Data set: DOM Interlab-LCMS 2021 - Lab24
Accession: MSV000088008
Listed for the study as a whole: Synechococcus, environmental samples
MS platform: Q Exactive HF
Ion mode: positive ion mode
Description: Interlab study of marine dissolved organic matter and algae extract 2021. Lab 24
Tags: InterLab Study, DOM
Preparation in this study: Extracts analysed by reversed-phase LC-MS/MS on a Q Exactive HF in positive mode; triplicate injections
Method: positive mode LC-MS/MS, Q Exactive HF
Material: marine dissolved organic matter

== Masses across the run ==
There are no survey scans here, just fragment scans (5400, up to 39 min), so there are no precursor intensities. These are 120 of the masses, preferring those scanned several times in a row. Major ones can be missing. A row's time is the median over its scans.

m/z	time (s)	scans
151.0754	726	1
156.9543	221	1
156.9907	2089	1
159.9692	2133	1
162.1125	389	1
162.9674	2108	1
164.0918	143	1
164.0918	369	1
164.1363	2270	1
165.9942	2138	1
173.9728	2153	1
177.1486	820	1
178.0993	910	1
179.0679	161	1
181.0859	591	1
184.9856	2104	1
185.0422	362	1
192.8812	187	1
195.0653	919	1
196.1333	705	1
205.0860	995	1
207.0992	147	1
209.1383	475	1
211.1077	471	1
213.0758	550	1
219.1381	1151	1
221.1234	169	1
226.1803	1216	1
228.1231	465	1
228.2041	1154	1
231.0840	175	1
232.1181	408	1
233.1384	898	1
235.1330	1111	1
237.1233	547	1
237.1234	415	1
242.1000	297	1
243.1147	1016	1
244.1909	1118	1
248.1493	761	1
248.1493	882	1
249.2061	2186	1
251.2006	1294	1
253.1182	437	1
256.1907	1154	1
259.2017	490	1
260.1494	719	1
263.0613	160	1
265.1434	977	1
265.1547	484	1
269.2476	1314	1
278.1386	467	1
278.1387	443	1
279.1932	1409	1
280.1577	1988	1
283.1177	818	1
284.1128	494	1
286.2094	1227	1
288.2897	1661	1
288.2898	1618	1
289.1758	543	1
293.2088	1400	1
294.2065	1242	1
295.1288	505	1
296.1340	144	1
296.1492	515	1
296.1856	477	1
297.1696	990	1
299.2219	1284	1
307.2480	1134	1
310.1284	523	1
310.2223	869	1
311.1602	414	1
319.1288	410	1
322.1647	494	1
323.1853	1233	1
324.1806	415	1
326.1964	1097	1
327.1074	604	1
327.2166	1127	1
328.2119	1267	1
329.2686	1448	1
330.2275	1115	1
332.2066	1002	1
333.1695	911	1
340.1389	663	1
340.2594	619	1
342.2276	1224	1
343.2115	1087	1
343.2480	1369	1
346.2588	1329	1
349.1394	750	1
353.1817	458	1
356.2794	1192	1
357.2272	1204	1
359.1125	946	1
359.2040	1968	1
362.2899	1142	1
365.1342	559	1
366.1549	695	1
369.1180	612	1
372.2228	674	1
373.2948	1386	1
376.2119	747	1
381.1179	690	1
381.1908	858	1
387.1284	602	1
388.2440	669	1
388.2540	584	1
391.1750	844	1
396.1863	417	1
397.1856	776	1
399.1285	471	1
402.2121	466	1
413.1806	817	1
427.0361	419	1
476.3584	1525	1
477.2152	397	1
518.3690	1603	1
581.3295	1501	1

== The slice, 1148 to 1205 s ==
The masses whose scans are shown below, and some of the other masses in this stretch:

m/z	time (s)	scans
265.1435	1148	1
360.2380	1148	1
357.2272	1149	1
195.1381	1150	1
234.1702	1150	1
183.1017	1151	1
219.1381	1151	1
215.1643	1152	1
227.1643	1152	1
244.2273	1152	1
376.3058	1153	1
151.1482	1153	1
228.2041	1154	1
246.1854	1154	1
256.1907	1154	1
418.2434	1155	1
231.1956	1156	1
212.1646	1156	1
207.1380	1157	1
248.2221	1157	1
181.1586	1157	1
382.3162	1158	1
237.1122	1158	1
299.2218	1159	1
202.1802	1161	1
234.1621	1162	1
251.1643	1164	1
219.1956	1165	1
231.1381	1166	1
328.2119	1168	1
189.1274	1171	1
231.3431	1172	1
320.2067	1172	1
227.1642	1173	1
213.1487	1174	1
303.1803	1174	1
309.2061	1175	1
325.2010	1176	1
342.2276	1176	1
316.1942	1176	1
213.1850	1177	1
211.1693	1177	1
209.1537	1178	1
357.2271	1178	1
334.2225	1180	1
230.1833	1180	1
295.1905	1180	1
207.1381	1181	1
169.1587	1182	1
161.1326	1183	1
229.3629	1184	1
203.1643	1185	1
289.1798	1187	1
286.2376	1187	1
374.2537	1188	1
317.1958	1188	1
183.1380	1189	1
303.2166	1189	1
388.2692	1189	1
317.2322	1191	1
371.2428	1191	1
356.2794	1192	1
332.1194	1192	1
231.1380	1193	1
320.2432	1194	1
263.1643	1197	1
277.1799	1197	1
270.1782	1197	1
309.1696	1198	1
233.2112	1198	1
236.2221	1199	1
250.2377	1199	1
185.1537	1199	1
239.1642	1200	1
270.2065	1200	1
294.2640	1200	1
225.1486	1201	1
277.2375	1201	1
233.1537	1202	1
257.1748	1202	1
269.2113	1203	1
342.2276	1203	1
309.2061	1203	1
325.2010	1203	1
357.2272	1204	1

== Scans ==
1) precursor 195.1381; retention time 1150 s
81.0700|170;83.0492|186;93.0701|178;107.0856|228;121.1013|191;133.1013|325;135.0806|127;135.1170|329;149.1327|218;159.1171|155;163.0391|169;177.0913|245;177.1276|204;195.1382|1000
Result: Composition C12H19O2+; not identified further. Confidence 1.00.
Peaks:
- 195.1382 = C12H19O2+ precursor
- 177.1276 = C12H17O+ (H2O lost)
- 159.1171 = C12H15+ (2 H2O lost)
- 149.1327 = C11H17+ (CH2O2 lost)
- 135.1170 = C10H15+ (C2H4O2 lost)
- 135.0806 = C9H11O+ (C3H8O lost)
- 133.1013 = C10H13+ (C2H6O2 lost)
- 121.1013 = C9H13+ (C3H6O2 lost)
- 107.0856 = C8H11+ (C4H8O2 lost)
- 93.0701 = C7H9+
- 83.0492 = C5H7O+
- 81.0700 = C6H9+

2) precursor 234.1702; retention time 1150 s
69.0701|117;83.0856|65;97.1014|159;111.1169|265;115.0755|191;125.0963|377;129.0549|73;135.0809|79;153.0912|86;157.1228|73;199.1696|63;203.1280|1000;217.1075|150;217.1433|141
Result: Composition C11H24NO4+; not identified further. Confidence 1.00.
Peaks:
- 217.1433 = C11H21O4+ (NH3 lost)
- 203.1280 = C10H19O4+ (CH5N lost)
- 157.1228 = C9H17O2+ (C2H7NO2 lost)
- 153.0912 = C9H13O2+
- 135.0809 = C9H11O+
- 125.0963 = C8H13O+
- 115.0755 = C6H11O2+
- 111.1169 = C8H15+
- 97.1014 = C7H13+
- 83.0856 = C6H11+
- 69.0701 = C5H9+

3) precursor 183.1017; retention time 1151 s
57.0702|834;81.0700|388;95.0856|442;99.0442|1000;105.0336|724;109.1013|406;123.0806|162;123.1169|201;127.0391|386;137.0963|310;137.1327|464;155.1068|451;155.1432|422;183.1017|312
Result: C10H15O3+; most likely C10H14O3 as [M+H]+. No structure assigned. Confidence 0.85.
Peaks:
- 183.1017 = C10H15O3+ precursor
- 155.1068 = C9H15O2+ (CO lost)
- 137.0963 = C9H13O+ (CH2O2 lost)
- 127.0391 = C6H7O3+ (C4H8 lost)
- 123.0806 = C8H11O+ (C2H4O2 lost)
- 109.1013 = C8H13+ (C2H2O3 lost)
- 105.0336 = C7H5O+
- 99.0442 = C5H7O2+ (C5H8O lost)
- 95.0856 = C7H11+ (C3H4O3 lost)
- 81.0700 = C6H9+
- 57.0702 = C4H9+

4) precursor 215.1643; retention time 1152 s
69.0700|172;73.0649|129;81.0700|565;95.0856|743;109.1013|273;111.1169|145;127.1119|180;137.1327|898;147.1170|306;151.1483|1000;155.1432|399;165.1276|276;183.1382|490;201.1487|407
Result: Composition C12H23O3+; not identified further. Confidence 1.00.
Peaks:
- 201.1487 = C11H21O3+ (CH2 lost)
- 183.1382 = C11H19O2+ (CH4O lost)
- 165.1276 = C11H17O+
- 155.1432 = C10H19O+ (C2H4O2 lost)
- 151.1483 = C11H19+ (CH2O2 + H2O lost)
- 147.1170 = C11H15+
- 137.1327 = C10H17+ (C2H6O3 lost)
- 127.1119 = C8H15O+ (C4H8O2 lost)
- 111.1169 = C8H15+
- 109.1013 = C8H13+
- 95.0856 = C7H11+
- 81.0700 = C6H9+
- 73.0649 = C4H9O+
- 69.0700 = C5H9+

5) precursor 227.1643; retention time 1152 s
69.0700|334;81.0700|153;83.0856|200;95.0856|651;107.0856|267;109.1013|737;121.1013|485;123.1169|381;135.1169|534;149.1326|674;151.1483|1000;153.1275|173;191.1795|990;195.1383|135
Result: Composition C13H23O3+; not identified further. Possibly formed in the source. Confidence 1.00.
Peaks:
- 195.1383 = C12H19O2+ (CH4O lost)
- 153.1275 = C10H17O+ (C3H6O2 lost)
- 151.1483 = C11H19+ (C2H4O3 lost)
- 149.1326 = C11H17+ (C2H6O3 lost)
- 135.1169 = C10H15+ (C3H8O3 lost)
- 123.1169 = C9H15+
- 121.1013 = C9H13+
- 109.1013 = C8H13+
- 107.0856 = C8H11+
- 95.0856 = C7H11+
- 83.0856 = C6H11+
- 81.0700 = C6H9+
- 69.0700 = C5H9+

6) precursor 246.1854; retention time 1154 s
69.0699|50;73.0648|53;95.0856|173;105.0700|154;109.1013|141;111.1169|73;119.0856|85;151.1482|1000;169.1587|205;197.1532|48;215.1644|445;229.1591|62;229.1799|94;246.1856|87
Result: Ion formula probably C16H24NO+. Confidence 0.86.
Peaks:
- 246.1856 = C16H24NO+ precursor
- 229.1591 = C16H21O+ (NH3 lost)
- 169.1587 = C11H21O+ (C5H3N lost)
- 151.1482 = C11H19+ (C5H5NO lost)
- 119.0856 = C9H11+
- 111.1169 = C8H15+
- 109.1013 = C8H13+
- 105.0700 = C8H9+
- 95.0856 = C7H11+
- 73.0648 = C4H9O+
- 69.0699 = C5H9+

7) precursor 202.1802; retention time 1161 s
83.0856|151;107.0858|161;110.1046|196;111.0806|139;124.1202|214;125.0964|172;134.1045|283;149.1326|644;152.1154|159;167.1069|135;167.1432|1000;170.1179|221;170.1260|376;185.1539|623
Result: [M+NH4]+ of C11H20O2; best candidate, uncertain: gamma-Undecalactone, CCCCCCCC1CCC(=O)O1. Confidence 0.56.
Peaks:
- 185.1539 = C11H21O2+ (NH3 lost)
- 167.1432 = C11H19O+ (H2O + NH3 lost)
- 149.1326 = C11H17+ (2 H2O + NH3 lost)
- 125.0964 = C8H13O+
- 111.0806 = C7H11O+
- 107.0858 = C8H11+
- 83.0856 = C6H11+
Possible structures for C11H20O2 [M+NH4]+ (probability):
- gamma-Undecalactone, CCCCCCCC1CCC(=O)O1 56%
- CCCCCCC1(C)CCC(=O)O1 4%
- not listed 40%

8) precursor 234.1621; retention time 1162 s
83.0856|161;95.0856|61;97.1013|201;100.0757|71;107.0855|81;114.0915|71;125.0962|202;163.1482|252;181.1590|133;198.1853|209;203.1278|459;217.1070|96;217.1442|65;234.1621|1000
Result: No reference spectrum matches. Formula: undetermined. Precursor loses HCl to 198.1853. Fragments with one fitting formula: 163.1482 C12H19+, 125.0962 C8H13O+, 114.0915 C6H12NO+, 107.0855 C8H11+, 100.0757 C5H10NO+, 97.1013 C7H13+, 95.0856 C7H11+, 83.0856 C6H11+.

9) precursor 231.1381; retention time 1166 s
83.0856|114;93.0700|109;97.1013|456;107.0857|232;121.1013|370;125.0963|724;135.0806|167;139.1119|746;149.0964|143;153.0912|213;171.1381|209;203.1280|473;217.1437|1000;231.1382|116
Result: Composition C15H19O2+; not identified further. Confidence 0.99.
Peaks:
- 231.1382 = C15H19O2+ precursor
- 153.0912 = C9H13O2+ (C6H6 lost)
- 149.0964 = C10H13O+ (C5H6O lost)
- 139.1119 = C9H15O+ (C6H4O lost)
- 135.0806 = C9H11O+ (C6H8O lost)
- 125.0963 = C8H13O+
- 121.1013 = C9H13+
- 107.0857 = C8H11+
- 97.1013 = C7H13+
- 93.0700 = C7H9+
- 83.0856 = C6H11+

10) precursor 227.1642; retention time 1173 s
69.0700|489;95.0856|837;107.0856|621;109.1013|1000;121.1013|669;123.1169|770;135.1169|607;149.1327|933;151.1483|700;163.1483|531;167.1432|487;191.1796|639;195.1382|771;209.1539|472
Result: Level 3: related to the [M+H]+ ion of Methyl jasmonate, CCC=CCC1C(=O)CCC1CC(=O)OC, with +H2 (+2.0157 Da). That gives C13H22O3 ([M+H]+). The formula is firmer than the structure.
Peaks:
- 209.1539 = C13H21O2+ (H2O lost)
- 195.1382 = C12H19O2+ (CH4O lost)
- 167.1432 = C11H19O+ (C2H4O2 lost)
- 163.1483 = C12H19+ (CH2O2 + H2O lost)
- 151.1483 = C11H19+ (C2H4O3 lost)
- 149.1327 = C11H17+ (C2H6O3 lost)
- 135.1169 = C10H15+ (C3H8O3 lost)
- 123.1169 = C9H15+
- 121.1013 = C9H13+
- 109.1013 = C8H13+
- 107.0856 = C8H11+
- 95.0856 = C7H11+
- 69.0700 = C5H9+

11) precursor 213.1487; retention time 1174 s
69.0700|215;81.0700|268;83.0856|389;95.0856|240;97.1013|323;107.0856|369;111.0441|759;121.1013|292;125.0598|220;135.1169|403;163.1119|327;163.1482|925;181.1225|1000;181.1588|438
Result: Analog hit: 5-Dodecanolide | CCCCCCCC1CCCC(=O)O1 | [M+H]+ | delta +13.9793 | +O -H2. Ion C12H21O3+, neutral C12H20O3. Most simply CH2 oxidized to a carbonyl, position undetermined. The scaffold is a hypothesis.
Peaks:
- 181.1225 = C11H17O2+ (CH4O lost)
- 163.1119 = C11H15O+
- 135.1169 = C10H15+ (C2H6O3 lost)
- 125.0598 = C7H9O2+ (C5H12O lost)
- 121.1013 = C9H13+ (C3H8O3 lost)
- 111.0441 = C6H7O2+
- 107.0856 = C8H11+
- 97.1013 = C7H13+
- 95.0856 = C7H11+
- 83.0856 = C6H11+
- 81.0700 = C6H9+
- 69.0700 = C5H9+

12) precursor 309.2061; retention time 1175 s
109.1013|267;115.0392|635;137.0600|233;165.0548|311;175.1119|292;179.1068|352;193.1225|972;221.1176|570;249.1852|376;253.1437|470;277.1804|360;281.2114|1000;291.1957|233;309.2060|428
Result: Composition C18H29O4+; not identified further. Confidence 1.00.
Peaks:
- 309.2060 = C18H29O4+ precursor
- 291.1957 = C18H27O3+ (H2O lost)
- 281.2114 = C17H29O3+ (CO lost)
- 277.1804 = C17H25O3+ (CH4O lost)
- 253.1437 = C14H21O4+ (C4H8 lost)
- 249.1852 = C16H25O2+ (C2H4O2 lost)
- 221.1176 = C13H17O3+ (C5H12O lost)
- 193.1225 = C12H17O2+
- 179.1068 = C11H15O2+
- 175.1119 = C12H15O+
- 165.0548 = C9H9O3+
- 137.0600 = C8H9O2+
- 115.0392 = C5H7O3+
- 109.1013 = C8H13+

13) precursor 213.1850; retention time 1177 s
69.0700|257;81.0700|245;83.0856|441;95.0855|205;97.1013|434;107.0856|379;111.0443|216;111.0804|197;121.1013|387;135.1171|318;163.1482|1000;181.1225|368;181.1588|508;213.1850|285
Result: Composition C13H25O2+; not identified further. Confidence 1.00.
Peaks:
- 213.1850 = C13H25O2+ precursor
- 181.1588 = C12H21O+ (CH4O lost)
- 163.1482 = C12H19+
- 135.1171 = C10H15+
- 111.0804 = C7H11O+
- 107.0856 = C8H11+
- 97.1013 = C7H13+
- 95.0855 = C7H11+
- 83.0856 = C6H11+
- 81.0700 = C6H9+
- 69.0700 = C5H9+
Possible structures for C13H26O3 [M+H-H2O]+ (probability):
- methyl 5-hydroxydodecanoate, CCCCCCCC(O)CCCC(=O)OC 7%
- methyl 10-hydroxydodecanoate, CCC(O)CCCCCCCCC(=O)OC 5%
- methyl 4-hydroxydodecanoate, CCCCCCCCC(O)CCC(=O)OC 3%
- not listed 85%

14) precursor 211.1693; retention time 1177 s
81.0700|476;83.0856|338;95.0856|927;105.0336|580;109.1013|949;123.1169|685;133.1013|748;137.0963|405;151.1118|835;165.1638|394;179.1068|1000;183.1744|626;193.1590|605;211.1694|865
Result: Composition C13H23O2+; not identified further. Confidence 1.00.
Peaks:
- 211.1694 = C13H23O2+ precursor
- 193.1590 = C13H21O+ (H2O lost)
- 183.1744 = C12H23O+ (CO lost)
- 165.1638 = C12H21+ (CH2O2 lost)
- 151.1118 = C10H15O+ (C3H8O lost)
- 137.0963 = C9H13O+ (C4H10O lost)
- 133.1013 = C10H13+
- 123.1169 = C9H15+ (C4H8O2 lost)
- 109.1013 = C8H13+
- 95.0856 = C7H11+
- 83.0856 = C6H11+
- 81.0700 = C6H9+

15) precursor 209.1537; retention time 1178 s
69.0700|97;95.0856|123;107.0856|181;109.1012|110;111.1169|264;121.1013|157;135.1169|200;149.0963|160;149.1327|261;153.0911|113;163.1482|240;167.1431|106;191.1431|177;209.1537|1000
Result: Composition C13H21O2+; not identified further. This scan alone may not settle the call. Confidence 0.98.
Peaks:
- 209.1537 = C13H21O2+ precursor
- 191.1431 = C13H19O+ (H2O lost)
- 167.1431 = C11H19O+ (C2H2O lost)
- 163.1482 = C12H19+ (CH2O2 lost)
- 153.0911 = C9H13O2+ (C4H8 lost)
- 149.1327 = C11H17+ (C2H4O2 lost)
- 149.0963 = C10H13O+ (C3H8O lost)
- 135.1169 = C10H15+ (C3H6O2 lost)
- 121.1013 = C9H13+ (C4H8O2 lost)
- 111.1169 = C8H15+ (C5H6O2 lost)
- 109.1012 = C8H13+
- 107.0856 = C8H11+
- 95.0856 = C7H11+
- 69.0700 = C5H9+

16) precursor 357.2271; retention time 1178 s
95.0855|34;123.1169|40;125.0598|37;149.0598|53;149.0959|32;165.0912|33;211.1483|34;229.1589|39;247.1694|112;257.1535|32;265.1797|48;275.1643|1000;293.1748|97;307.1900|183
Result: C19H33O6+; most likely C19H32O6 as [M+H]+. No structure assigned. Confidence 0.97.
Peaks:
- 307.1900 = C18H27O4+
- 293.1748 = C17H25O4+
- 275.1643 = C17H23O3+
- 265.1797 = C16H25O3+ (C3H8O3 lost)
- 247.1694 = C16H23O2+
- 149.0598 = C9H9O2+

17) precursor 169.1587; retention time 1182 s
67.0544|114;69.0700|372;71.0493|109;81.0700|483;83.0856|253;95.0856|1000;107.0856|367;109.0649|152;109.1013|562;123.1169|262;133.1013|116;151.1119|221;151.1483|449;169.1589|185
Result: Composition C11H21O+; not identified further. Confidence 1.00.
Peaks:
- 169.1589 = C11H21O+ precursor
- 151.1483 = C11H19+ (H2O lost)
- 123.1169 = C9H15+ (C2H6O lost)
- 109.1013 = C8H13+ (C3H8O lost)
- 107.0856 = C8H11+
- 95.0856 = C7H11+ (C4H10O lost)
- 83.0856 = C6H11+ (C5H10O lost)
- 81.0700 = C6H9+ (C5H12O lost)
- 71.0493 = C4H7O+ (C7H14 lost)
- 69.0700 = C5H9+
- 67.0544 = C5H7+

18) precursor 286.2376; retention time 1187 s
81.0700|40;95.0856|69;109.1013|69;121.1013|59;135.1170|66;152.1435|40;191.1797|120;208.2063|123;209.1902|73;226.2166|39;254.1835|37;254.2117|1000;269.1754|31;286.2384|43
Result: C16H32NO3+; most likely C16H31NO3 as [M+H]+. No structure assigned. Confidence 0.98.
Peaks:
- 286.2384 = C16H32NO3+ precursor
- 254.2117 = C15H28NO2+ (CH4O lost)
- 209.1902 = C14H25O+ (C2H7NO2 lost)
- 208.2063 = C14H26N+ (C2H6O3 lost)
- 191.1797 = C14H23+
- 152.1435 = C10H18N+
- 135.1170 = C10H15+
- 121.1013 = C9H13+
- 109.1013 = C8H13+
- 95.0856 = C7H11+
- 81.0700 = C6H9+

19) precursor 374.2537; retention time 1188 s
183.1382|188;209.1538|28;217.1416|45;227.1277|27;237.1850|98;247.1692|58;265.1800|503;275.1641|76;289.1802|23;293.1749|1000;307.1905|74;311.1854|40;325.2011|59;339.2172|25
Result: C19H36NO6+; most likely C19H32O6 as [M+NH4]+. No structure assigned. Confidence 0.98.
Peaks:
- 325.2011 = C18H29O5+
- 307.1905 = C18H27O4+
- 293.1749 = C17H25O4+
- 275.1641 = C17H23O3+
- 265.1800 = C16H25O3+
- 247.1692 = C16H23O2+
- 237.1850 = C15H25O2+
- 183.1382 = C11H19O2+
Possible structures for C19H32O6 [M+NH4]+ (probability):
- CCCCCCCCCCC(C(=O)OC)C1(C(=O)OC)CCC(=O)O1 11%
- dimethyl 6,12-dioxoheptadecanedioate, COC(=O)CCCCC(=O)CCCCCC(=O)CCCCC(=O)OC 7%
- not listed 82%

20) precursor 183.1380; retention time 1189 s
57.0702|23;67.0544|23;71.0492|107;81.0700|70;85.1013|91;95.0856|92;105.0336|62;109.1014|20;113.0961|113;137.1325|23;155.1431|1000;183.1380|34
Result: Composition C11H19O2+; not identified further. Confidence 1.00.
Peaks:
- 183.1380 = C11H19O2+ precursor
- 155.1431 = C10H19O+ (CO lost)
- 113.0961 = C7H13O+ (C4H6O lost)
- 95.0856 = C7H11+ (C4H8O2 lost)
- 85.1013 = C6H13+ (C5H6O2 lost)
- 81.0700 = C6H9+
- 71.0492 = C4H7O+

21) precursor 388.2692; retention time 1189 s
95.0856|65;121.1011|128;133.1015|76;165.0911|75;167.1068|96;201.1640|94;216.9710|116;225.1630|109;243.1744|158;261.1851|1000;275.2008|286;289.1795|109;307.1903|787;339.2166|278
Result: C20H38NO6+; most likely C20H34O6 as [M+NH4]+. No structure assigned. Confidence 0.97.
Peaks:
- 339.2166 = C19H31O5+
- 307.1903 = C18H27O4+
- 289.1795 = C18H25O3+
- 275.2008 = C18H27O2+
- 261.1851 = C17H25O2+
- 243.1744 = C17H23O+
- 201.1640 = C15H21+
- 167.1068 = C10H15O2+
- 165.0911 = C10H13O2+
- 133.1015 = C10H13+
- 121.1011 = C9H13+
- 95.0856 = C7H11+

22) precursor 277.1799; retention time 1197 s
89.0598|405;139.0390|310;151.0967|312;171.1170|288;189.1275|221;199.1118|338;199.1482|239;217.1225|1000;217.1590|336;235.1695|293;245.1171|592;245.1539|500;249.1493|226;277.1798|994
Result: Composition C17H25O3+; not identified further. Confidence 1.00.
Peaks:
- 277.1798 = C17H25O3+ precursor
- 249.1493 = C15H21O3+ (C2H4 lost)
- 245.1539 = C16H21O2+ (CH4O lost)
- 235.1695 = C15H23O2+ (C2H2O lost)
- 217.1590 = C15H21O+ (C2H4O2 lost)
- 217.1225 = C14H17O2+ (C3H8O lost)
- 199.1482 = C15H19+ (C2H6O3 lost)
- 199.1118 = C14H15O+
- 189.1275 = C13H17O+ (C4H8O2 lost)
- 171.1170 = C13H15+
- 139.0390 = C7H7O3+

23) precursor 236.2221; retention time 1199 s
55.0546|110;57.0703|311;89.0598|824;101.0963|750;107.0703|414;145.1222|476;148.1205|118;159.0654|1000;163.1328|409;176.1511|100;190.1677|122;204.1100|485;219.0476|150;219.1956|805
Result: Composition C12H30NO3+; not identified further. Confidence 1.00. Likely class: Organooxygen compounds.
Peaks:
- 219.1956 = C12H27O3+ (NH3 lost)
- 163.1328 = C8H19O3+ (C4H11N lost)
- 107.0703 = C4H11O3+
- 101.0963 = C6H13O+
- 57.0703 = C4H9+
- 55.0546 = C4H7+

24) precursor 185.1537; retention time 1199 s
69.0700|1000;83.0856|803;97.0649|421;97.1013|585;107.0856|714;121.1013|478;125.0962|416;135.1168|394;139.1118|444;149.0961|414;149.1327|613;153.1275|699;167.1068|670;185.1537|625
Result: Composition C11H21O2+; not identified further. Confidence 1.00.
Peaks:
- 185.1537 = C11H21O2+ precursor
- 153.1275 = C10H17O+ (CH4O lost)
- 149.1327 = C11H17+ (2 H2O lost)
- 139.1118 = C9H15O+ (C2H6O lost)
- 135.1168 = C10H15+
- 125.0962 = C8H13O+ (C3H8O lost)
- 121.1013 = C9H13+
- 107.0856 = C8H11+
- 97.1013 = C7H13+ (C4H8O2 lost)
- 97.0649 = C6H9O+ (C5H12O lost)
- 83.0856 = C6H11+
- 69.0700 = C5H9+

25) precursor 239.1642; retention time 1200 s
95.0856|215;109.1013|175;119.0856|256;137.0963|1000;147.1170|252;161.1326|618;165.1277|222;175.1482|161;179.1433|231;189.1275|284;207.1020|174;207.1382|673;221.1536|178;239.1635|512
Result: Composition C14H23O3+; not identified further. Confidence 1.00.
Peaks:
- 239.1635 = C14H23O3+ precursor
- 221.1536 = C14H21O2+ (H2O lost)
- 207.1382 = C13H19O2+ (CH4O lost)
- 189.1275 = C13H17O+
- 179.1433 = C12H19O+ (C2H4O2 lost)
- 175.1482 = C13H19+ (CH2O2 + H2O lost)
- 165.1277 = C11H17O+ (C3H6O2 lost)
- 161.1326 = C12H17+ (C2H6O3 lost)
- 147.1170 = C11H15+ (C3H8O3 lost)
- 137.0963 = C9H13O+
- 119.0856 = C9H11+
- 109.1013 = C8H13+
- 95.0856 = C7H11+

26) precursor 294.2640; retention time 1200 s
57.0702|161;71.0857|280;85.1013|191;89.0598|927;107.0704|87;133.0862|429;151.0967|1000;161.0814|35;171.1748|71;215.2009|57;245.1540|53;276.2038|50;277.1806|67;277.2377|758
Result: C15H36NO4+; most likely C15H32O4 as [M+NH4]+. No structure assigned. Confidence 0.97. Likely class: Organooxygen compounds.
Peaks:
- 277.2377 = C15H33O4+ (NH3 lost)
- 215.2009 = C13H27O2+
- 151.0967 = C6H15O4+
- 107.0704 = C4H11O3+
- 85.1013 = C6H13+
- 71.0857 = C5H11+
- 57.0702 = C4H9+
Possible structures for C15H32O4 [M+NH4]+ (probability):
- 2-[2-(2-nonoxyethoxy)ethoxy]ethanol, CCCCCCCCCOCCOCCOCCO 43%
- 2-[2-[2-(6-methyloctoxy)ethoxy]ethoxy]ethanol, CCC(C)CCCCCOCCOCCOCCO 3%
- not listed 54%

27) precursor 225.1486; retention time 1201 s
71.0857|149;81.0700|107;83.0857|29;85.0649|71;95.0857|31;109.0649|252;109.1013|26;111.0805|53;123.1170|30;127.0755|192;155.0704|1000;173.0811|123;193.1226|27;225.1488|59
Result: Composition C13H21O3+; not identified further. Confidence 1.00.
Peaks:
- 225.1488 = C13H21O3+ precursor
- 155.0704 = C8H11O3+ (C5H10 lost)
- 127.0755 = C7H11O2+ (C6H10O lost)
- 111.0805 = C7H11O+
- 109.0649 = C7H9O+
- 85.0649 = C5H9O+
- 81.0700 = C6H9+
- 71.0857 = C5H11+

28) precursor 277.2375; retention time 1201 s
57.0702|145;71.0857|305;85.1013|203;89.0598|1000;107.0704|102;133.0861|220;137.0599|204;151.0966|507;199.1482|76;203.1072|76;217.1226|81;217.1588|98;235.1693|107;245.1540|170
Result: Comes out with scan 26, and the two masses fit one molecule, C15H32O4, as [M+NH4]+ there and [M+H]+ here. [M+H]+ of C15H32O4; a weak lead is 2-[2-(2-nonoxyethoxy)ethoxy]ethanol, CCCCCCCCCOCCOCCOCCO or something close to it. Confidence 0.50.
Peaks:
- 151.0966 = C6H15O4+
- 107.0704 = C4H11O3+
- 85.1013 = C6H13+
- 71.0857 = C5H11+
- 57.0702 = C4H9+
Possible structures for C15H32O4 [M+H]+ (probability):
- 2-[2-(2-nonoxyethoxy)ethoxy]ethanol, CCCCCCCCCOCCOCCOCCO 25%
- not listed 75%

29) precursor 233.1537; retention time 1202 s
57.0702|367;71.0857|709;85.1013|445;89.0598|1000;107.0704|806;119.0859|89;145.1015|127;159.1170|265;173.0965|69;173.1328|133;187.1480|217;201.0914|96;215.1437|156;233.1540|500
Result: Composition C15H21O2+; not identified further. Confidence 1.00.
Peaks:
- 233.1540 = C15H21O2+ precursor
- 215.1437 = C15H19O+ (H2O lost)
- 187.1480 = C14H19+ (CH2O2 lost)
- 173.1328 = C13H17+ (C2H4O2 lost)
- 173.0965 = C12H13O+ (C3H8O lost)
- 159.1170 = C12H15+ (C3H6O2 lost)
- 145.1015 = C11H13+ (C4H8O2 lost)
- 119.0859 = C9H11+
- 85.1013 = C6H13+
- 71.0857 = C5H11+
- 57.0702 = C4H9+

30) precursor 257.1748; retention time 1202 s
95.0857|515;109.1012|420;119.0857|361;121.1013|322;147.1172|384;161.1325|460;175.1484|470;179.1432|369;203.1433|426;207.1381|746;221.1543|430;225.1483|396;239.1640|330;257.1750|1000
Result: Composition C14H25O4+; not identified further. Confidence 1.00.
Peaks:
- 257.1750 = C14H25O4+ precursor
- 239.1640 = C14H23O3+ (H2O lost)
- 225.1483 = C13H21O3+ (CH4O lost)
- 221.1543 = C14H21O2+ (2 H2O lost)
- 207.1381 = C13H19O2+
- 203.1433 = C14H19O+ (3 H2O lost)
- 179.1432 = C12H19O+ (C2H6O3 lost)
- 175.1484 = C13H19+
- 161.1325 = C12H17+
- 147.1172 = C11H15+
- 121.1013 = C9H13+
- 119.0857 = C9H11+
- 109.1012 = C8H13+
- 95.0857 = C7H11+

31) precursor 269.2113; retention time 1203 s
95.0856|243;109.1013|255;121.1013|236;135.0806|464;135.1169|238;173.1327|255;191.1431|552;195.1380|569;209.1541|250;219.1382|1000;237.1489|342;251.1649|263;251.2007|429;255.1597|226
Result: Composition C16H29O3+; not identified further. Confidence 0.95.
Peaks:
- 251.2007 = C16H27O2+ (H2O lost)
- 209.1541 = C13H21O2+ (C3H8O lost)
- 195.1380 = C12H19O2+ (C4H10O lost)
- 191.1431 = C13H19O+
- 173.1327 = C13H17+
- 135.1169 = C10H15+
- 135.0806 = C9H11O+
- 121.1013 = C9H13+
- 109.1013 = C8H13+
- 95.0856 = C7H11+

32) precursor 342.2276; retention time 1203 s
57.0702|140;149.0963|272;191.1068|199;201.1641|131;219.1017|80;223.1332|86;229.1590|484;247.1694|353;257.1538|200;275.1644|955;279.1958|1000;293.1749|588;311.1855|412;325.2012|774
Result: C18H32NO5+; most likely C18H28O5 as [M+NH4]+. No structure assigned. Confidence 0.99.
Peaks:
- 325.2012 = C18H29O5+ (NH3 lost)
- 311.1855 = C17H27O5+ (CH5N lost)
- 293.1749 = C17H25O4+
- 279.1958 = C17H27O3+ (CH5NO2 lost)
- 275.1644 = C17H23O3+
- 257.1538 = C17H21O2+
- 247.1694 = C16H23O2+
- 229.1590 = C16H21O+
- 223.1332 = C13H19O3+
- 201.1641 = C15H21+
- 149.0963 = C10H13O+
- 57.0702 = C4H9+

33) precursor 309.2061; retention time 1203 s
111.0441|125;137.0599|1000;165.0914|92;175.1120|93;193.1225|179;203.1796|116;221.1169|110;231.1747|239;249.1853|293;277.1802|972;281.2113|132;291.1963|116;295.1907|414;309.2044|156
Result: Composition C18H29O4+; not identified further. Confidence 0.98.
Peaks:
- 309.2044 = C18H29O4+ precursor
- 295.1907 = C17H27O4+ (CH2 lost)
- 291.1963 = C18H27O3+ (H2O lost)
- 281.2113 = C17H29O3+ (CO lost)
- 277.1802 = C17H25O3+ (CH4O lost)
- 249.1853 = C16H25O2+ (C2H4O2 lost)
- 231.1747 = C16H23O+ (C2H6O3 lost)
- 221.1169 = C13H17O3+ (C5H12O lost)
- 203.1796 = C15H23+
- 193.1225 = C12H17O2+
- 175.1120 = C12H15O+
- 165.0914 = C10H13O2+
- 137.0599 = C8H9O2+
- 111.0441 = C6H7O2+

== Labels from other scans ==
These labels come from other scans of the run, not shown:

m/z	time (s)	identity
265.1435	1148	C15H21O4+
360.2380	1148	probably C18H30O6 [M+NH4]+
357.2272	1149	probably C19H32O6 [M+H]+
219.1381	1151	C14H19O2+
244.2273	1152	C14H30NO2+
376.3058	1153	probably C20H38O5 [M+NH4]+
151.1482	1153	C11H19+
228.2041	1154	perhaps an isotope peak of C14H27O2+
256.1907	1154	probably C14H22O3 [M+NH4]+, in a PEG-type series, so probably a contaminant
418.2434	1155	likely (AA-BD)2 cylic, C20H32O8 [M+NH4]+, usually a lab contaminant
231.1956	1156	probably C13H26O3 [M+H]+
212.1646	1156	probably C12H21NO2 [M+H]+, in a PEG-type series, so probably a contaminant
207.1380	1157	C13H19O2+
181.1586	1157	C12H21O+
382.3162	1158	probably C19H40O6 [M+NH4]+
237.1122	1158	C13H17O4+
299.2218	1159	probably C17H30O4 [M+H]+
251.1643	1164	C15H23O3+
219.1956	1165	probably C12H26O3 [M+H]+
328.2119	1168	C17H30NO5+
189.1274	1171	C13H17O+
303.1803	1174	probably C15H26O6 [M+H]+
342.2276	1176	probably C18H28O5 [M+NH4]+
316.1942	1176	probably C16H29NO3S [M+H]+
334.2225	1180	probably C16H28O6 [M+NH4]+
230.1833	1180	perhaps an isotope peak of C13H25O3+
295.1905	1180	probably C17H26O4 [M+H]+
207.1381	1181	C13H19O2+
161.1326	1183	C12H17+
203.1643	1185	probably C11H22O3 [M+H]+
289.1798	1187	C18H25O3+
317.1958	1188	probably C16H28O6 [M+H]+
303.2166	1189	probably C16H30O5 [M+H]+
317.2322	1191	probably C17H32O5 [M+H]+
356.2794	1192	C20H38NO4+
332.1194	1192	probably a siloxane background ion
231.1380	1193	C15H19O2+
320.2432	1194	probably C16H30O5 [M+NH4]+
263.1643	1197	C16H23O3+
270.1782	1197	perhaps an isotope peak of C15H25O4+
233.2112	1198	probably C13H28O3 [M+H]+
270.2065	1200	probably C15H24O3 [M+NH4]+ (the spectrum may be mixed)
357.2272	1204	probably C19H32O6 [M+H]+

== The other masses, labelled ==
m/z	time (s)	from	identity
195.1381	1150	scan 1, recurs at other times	C12H19O2+ (perhaps background, or a peak's tail)
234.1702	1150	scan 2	C11H24NO4+
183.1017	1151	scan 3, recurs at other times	probably C10H14O3 [M+H]+ (perhaps background, or a peak's tail)
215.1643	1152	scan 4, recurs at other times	C12H23O3+ (perhaps background, or a peak's tail)
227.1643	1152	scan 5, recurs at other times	C13H23O3+ (perhaps background, or a peak's tail)
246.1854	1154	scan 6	tentatively C16H24NO+
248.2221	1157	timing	probably [M+NH4]+ of the molecule that gives 231.1956 (C13H26O3)
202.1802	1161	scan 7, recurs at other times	tentatively gamma-Undecalactone, C11H20O2 [M+NH4]+ (perhaps background, or a peak's tail)
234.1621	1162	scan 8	unknown
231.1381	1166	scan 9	C15H19O2+
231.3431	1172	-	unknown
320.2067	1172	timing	probably [M+NH4]+ of the molecule that gives 303.1803 (C15H26O6)
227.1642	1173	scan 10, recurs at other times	probably C13H22O3 [M+H]+ (perhaps background, or a peak's tail)
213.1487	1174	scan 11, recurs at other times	probably C12H20O3 [M+H]+ (perhaps background, or a peak's tail)
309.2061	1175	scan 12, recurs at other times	C18H29O4+ (perhaps background, or a peak's tail)
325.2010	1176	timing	probably [M+H]+ of the molecule that gives 342.2276 (C18H28O5)
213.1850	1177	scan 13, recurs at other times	C13H25O2+ (perhaps background, or a peak's tail)
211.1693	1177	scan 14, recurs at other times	C13H23O2+ (perhaps background, or a peak's tail)
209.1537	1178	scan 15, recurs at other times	probably C13H21O2+ (perhaps background, or a peak's tail)
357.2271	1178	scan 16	probably C19H32O6 [M+H]+
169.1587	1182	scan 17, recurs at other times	C11H21O+ (perhaps background, or a peak's tail)
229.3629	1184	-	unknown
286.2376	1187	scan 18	probably C16H31NO3 [M+H]+
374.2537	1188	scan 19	probably C19H32O6 [M+NH4]+
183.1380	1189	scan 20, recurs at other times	C11H19O2+ (perhaps background, or a peak's tail)
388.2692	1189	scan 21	probably C20H34O6 [M+NH4]+, in a PEG-type series, so probably a contaminant
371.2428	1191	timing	probably [M+H]+ of the molecule that gives 388.2692 (C20H34O6), in a PEG-type series, so probably a contaminant
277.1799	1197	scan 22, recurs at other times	C17H25O3+ (perhaps background, or a peak's tail)
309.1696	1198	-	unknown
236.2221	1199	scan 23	C12H30NO3+
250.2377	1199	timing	probably [M+NH4]+ of the molecule that gives 233.2112 (C13H28O3)
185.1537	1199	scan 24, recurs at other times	C11H21O2+ (perhaps background, or a peak's tail)
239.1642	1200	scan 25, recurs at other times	C14H23O3+ (perhaps background, or a peak's tail)
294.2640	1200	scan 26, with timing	probably [M+NH4]+ of the molecule that gives 277.2375 (tentatively 2-[2-(2-nonoxyethoxy)ethoxy]ethanol or an isomer), usually a lab contaminant
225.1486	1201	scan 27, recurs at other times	C13H21O3+ (perhaps background, or a peak's tail)
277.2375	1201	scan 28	tentatively 2-[2-(2-nonoxyethoxy)ethoxy]ethanol or an isomer, C15H32O4 [M+H]+, usually a lab contaminant
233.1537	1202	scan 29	C15H21O2+
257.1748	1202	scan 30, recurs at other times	C14H25O4+ (perhaps background, or a peak's tail)
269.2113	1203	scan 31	C16H29O3+
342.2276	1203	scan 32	probably C18H28O5 [M+NH4]+
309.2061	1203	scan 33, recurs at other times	C18H29O4+ (perhaps background, or a peak's tail)
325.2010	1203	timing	probably [M+H]+ of the molecule that gives 342.2276 (C18H28O5)

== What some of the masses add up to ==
- At 1156 s, 2 masses probably come from one molecule, C13H26O3: 231.1956 [M+H]+ and 248.2221 [M+NH4]+.
- At 1174 s, 2 masses probably come from one molecule, C15H26O6: 303.1803 [M+H]+ and 320.2067 [M+NH4]+.
- At 1176 s, 2 masses probably come from one molecule, C18H28O5: 342.2276 [M+NH4]+ and 325.2010 [M+H]+.
- At 1189 s, 2 masses probably come from one molecule, C20H34O6, in a PEG-type series, so probably a contaminant: 388.2692 [M+NH4]+ and 371.2428 [M+H]+.
- At 1198 s, 2 masses probably come from one molecule, C13H28O3: 233.2112 [M+H]+ and 250.2377 [M+NH4]+.
- At 1201 s, 2 masses probably come from one molecule, tentatively 2-[2-(2-nonoxyethoxy)ethoxy]ethanol or an isomer (C15H32O4), usually a lab contaminant: 277.2375 [M+H]+ and 294.2640 [M+NH4]+.
- At 1203 s, 2 masses probably come from one molecule, C18H28O5: 342.2276 [M+NH4]+ and 325.2010 [M+H]+.